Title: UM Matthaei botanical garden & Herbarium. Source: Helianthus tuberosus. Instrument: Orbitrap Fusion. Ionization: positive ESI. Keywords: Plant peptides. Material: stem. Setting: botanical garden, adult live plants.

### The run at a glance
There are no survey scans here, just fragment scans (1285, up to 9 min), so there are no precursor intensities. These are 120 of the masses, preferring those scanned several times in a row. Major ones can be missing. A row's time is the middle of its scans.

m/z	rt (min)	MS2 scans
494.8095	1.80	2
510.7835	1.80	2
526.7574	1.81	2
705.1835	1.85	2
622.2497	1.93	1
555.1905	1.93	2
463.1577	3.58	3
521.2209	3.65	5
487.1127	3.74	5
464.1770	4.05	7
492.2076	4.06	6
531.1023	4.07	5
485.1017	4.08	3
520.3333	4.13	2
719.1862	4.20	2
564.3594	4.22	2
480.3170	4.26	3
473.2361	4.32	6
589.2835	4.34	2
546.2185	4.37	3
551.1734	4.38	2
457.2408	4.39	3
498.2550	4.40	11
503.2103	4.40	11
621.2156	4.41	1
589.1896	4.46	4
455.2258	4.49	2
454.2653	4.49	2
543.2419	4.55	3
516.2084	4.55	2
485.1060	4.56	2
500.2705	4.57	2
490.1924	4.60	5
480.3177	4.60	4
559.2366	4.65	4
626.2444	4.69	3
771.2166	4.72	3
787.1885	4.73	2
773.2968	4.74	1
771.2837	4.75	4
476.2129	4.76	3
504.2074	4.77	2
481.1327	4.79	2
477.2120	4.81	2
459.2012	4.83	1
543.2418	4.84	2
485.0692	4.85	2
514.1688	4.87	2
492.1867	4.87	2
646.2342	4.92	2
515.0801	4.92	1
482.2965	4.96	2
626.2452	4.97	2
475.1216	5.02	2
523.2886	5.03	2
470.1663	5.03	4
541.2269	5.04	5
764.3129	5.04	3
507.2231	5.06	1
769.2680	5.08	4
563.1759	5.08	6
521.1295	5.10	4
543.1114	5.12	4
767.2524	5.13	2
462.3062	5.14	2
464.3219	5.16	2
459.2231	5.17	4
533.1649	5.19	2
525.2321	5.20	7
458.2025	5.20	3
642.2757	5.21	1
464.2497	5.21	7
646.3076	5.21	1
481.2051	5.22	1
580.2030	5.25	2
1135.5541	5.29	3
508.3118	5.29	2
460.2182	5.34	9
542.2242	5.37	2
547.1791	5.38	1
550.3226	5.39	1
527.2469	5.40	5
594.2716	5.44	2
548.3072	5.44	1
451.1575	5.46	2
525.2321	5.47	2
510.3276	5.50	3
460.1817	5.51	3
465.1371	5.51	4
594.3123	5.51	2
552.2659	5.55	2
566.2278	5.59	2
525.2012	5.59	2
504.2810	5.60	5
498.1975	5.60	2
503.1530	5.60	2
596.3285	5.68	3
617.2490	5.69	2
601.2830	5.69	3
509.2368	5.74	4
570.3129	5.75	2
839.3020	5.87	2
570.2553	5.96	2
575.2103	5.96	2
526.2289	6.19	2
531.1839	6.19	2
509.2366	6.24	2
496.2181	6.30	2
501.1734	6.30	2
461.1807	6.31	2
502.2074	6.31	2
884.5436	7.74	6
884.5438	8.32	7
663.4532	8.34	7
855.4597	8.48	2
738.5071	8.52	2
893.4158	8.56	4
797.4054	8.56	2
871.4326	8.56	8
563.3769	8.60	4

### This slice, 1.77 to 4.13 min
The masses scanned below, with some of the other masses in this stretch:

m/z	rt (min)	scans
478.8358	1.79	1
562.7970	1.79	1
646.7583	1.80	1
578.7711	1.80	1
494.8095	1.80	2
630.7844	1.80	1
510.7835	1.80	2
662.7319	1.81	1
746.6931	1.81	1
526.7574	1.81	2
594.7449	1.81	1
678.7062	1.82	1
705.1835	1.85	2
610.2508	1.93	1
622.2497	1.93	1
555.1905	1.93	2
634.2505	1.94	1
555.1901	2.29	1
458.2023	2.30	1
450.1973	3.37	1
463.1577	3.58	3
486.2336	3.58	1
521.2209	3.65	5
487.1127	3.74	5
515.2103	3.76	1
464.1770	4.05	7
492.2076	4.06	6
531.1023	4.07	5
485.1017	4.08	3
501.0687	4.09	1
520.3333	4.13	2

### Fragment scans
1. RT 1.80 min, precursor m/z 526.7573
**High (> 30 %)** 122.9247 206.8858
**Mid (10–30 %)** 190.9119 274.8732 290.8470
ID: Reads as inorganic or metal-containing ion.

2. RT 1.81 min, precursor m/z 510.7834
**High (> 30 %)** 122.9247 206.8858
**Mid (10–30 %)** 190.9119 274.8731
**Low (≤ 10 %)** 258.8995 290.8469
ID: Reads as inorganic or metal-containing ion.

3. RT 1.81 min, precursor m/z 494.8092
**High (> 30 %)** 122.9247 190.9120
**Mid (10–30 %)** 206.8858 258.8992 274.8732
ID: Reads as inorganic or metal-containing ion.

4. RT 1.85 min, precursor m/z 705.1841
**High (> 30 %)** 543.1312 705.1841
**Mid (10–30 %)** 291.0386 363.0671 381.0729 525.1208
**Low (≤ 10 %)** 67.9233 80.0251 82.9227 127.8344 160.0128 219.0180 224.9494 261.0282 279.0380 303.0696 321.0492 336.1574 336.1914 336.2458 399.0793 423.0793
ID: Likely formula C27H38O20 ([M+Na]+, ion C27H38NaO20+). A better scan would help confirm this.

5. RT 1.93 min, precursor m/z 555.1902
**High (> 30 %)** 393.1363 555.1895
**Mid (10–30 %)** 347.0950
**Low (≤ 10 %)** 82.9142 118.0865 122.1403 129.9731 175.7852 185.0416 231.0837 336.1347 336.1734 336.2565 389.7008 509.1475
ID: Assigned product ions: 393.1363 C14H26NaO11+, 347.0950 C12H20NaO10+. Likely formula C20H36O16 ([M+Na]+, ion C20H36NaO16+).

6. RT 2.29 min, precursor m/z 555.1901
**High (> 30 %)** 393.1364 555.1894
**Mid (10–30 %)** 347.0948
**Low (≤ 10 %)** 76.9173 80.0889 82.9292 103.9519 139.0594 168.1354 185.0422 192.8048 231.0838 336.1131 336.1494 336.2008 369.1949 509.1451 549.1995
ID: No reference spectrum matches. Formula: undetermined. Losses from the precursor: C6H10O5 to 393.1364, C12H20O10 to 231.0838.

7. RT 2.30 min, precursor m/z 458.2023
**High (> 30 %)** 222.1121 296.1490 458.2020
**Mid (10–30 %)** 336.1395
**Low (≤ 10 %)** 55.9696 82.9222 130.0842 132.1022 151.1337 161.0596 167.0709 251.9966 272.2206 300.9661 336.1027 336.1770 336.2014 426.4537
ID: Fragment formulas: 296.1490 C15H22NO5+, 222.1121 C12H16NO3+, 167.0709 C9H11O3+, 132.1022 C6H14NO2+. Tentative composition C21H32NO10+.

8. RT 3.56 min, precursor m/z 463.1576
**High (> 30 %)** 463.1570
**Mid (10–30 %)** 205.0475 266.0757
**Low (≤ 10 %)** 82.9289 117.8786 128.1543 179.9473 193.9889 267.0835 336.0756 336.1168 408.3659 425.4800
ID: [M+Na]+ of C21H28O10; best candidate, uncertain: COc1cc(C(O)C(CO)Oc2c(OC)cc(C(O)C(O)CO)cc2OC)ccc1O. A better scan would help confirm this.
Ranked candidates for C21H28O10 [M+Na]+: COc1cc(C(O)C(CO)Oc2c(OC)cc(C(O)C(O)CO)cc2OC)ccc1O, p=58% | other, p=42%

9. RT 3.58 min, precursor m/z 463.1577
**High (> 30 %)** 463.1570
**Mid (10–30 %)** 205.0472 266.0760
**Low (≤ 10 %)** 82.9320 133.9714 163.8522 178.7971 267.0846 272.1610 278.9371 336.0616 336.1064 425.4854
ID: Fragment formulas: 267.0846 C11H16NaO6+, 205.0472 C9H10NaO4+. [M+Na]+ of C21H28O10; best candidate, uncertain: COc1cc(C(O)C(CO)Oc2c(OC)cc(C(O)C(O)CO)cc2OC)ccc1O.
Ranked candidates for C21H28O10 [M+Na]+: COc1cc(C(O)C(CO)Oc2c(OC)cc(C(O)C(O)CO)cc2OC)ccc1O, p=57% | other, p=43%

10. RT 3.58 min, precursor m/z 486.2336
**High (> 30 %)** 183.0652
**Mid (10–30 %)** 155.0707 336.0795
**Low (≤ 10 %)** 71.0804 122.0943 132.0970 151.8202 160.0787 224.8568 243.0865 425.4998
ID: Tentative composition C23H36NO10+. A better scan would help confirm this.

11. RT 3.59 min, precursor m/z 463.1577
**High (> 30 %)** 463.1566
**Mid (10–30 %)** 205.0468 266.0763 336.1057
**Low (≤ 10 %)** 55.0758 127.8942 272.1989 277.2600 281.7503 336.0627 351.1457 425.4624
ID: [M+Na]+ of C21H28O10; best candidate, uncertain: COc1cc(C(O)C(CO)Oc2c(OC)cc(C(O)C(O)CO)cc2OC)ccc1O. A better scan would help confirm this.
Ranked candidates for C21H28O10 [M+Na]+: COc1cc(C(O)C(CO)Oc2c(OC)cc(C(O)C(O)CO)cc2OC)ccc1O, p=55% | other, p=45%

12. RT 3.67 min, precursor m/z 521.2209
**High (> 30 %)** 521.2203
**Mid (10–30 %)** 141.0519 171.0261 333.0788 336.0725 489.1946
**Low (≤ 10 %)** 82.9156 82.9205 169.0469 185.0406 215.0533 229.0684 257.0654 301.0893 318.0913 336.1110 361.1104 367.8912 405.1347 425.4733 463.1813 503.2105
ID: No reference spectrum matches. Formula: undetermined. Losses from the precursor: H2O to 503.2105, CH4O to 489.1946.

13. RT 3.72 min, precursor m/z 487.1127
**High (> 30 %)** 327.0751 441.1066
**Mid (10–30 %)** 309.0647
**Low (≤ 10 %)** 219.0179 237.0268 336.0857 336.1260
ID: Reads as metal adduct ion.

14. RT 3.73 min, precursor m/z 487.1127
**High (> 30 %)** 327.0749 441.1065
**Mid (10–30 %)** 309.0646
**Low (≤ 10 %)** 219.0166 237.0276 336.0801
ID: Reads as metal adduct ion.

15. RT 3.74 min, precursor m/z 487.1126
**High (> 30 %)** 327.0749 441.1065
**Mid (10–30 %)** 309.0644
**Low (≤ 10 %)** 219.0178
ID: Reads as metal adduct ion.

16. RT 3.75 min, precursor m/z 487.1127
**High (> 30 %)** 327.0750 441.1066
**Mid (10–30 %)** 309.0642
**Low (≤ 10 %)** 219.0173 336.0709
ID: Reads as metal adduct ion.

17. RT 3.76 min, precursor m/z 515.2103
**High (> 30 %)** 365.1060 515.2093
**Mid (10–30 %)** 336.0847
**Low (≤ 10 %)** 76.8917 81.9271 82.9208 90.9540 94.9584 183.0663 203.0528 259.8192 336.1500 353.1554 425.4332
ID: Fragments: 365.1060 C12H22NaO11+, 203.0528 C6H12NaO6+, 183.0663 C9H11O4+. Tentative composition C22H36NaO12+.

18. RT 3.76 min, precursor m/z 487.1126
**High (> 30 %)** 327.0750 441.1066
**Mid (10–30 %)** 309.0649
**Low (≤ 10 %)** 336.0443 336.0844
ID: Reads as metal adduct ion.

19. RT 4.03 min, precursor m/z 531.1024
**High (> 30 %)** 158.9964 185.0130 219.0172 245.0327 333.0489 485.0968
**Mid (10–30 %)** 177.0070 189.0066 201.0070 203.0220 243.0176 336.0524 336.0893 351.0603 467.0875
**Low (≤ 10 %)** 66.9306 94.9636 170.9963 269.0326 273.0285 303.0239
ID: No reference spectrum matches. Formula: undetermined. Losses from the precursor: CH2O2 to 485.0968, CH2O2 + H2O to 467.0875.

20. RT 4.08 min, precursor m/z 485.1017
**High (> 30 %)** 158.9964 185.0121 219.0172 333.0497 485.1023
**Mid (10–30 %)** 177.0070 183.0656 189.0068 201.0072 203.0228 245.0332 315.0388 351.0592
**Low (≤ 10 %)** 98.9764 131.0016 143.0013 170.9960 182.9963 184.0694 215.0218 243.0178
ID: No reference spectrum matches. Tentative formulas, best first: C23H21N2O8S+ 0.19.

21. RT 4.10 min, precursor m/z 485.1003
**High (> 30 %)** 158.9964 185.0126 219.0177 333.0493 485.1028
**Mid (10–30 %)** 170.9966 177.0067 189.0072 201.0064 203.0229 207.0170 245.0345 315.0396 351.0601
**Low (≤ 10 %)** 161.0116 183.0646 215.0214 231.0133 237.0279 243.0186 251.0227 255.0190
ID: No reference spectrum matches. Tentative formulas, best first: C15H25N4O10S2+ 0.17.

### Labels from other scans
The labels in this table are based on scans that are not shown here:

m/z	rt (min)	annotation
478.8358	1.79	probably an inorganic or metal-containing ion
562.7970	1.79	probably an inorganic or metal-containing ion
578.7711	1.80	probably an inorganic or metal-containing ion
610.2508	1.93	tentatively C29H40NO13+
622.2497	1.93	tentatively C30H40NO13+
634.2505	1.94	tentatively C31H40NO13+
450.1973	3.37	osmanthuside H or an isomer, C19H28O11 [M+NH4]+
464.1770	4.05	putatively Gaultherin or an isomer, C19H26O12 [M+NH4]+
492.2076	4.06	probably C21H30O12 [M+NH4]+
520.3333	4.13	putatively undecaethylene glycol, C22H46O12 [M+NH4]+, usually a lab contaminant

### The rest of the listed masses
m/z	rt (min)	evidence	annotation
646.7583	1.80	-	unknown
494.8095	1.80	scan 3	probably an inorganic or metal-containing ion
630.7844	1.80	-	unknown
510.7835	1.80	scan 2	probably an inorganic or metal-containing ion
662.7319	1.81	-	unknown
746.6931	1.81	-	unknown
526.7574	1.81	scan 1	probably an inorganic or metal-containing ion
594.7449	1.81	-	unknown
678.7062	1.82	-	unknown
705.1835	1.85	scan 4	probably C27H38O20 [M+Na]+
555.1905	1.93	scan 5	probably C20H36O16 [M+Na]+
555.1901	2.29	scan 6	unknown
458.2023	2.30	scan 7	tentatively C21H32NO10+
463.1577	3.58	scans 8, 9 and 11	tentatively COc1cc(C(O)C(CO)Oc2c(OC)cc(C(O)C(O)CO)cc2OC)ccc1O, C21H28O10 [M+Na]+
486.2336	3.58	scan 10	tentatively C23H36NO10+
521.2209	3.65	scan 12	unknown
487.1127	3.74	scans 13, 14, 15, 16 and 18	probably a metal adduct ion
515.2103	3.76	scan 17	tentatively C22H36NaO12+
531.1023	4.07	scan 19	unknown
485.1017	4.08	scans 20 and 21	unknown
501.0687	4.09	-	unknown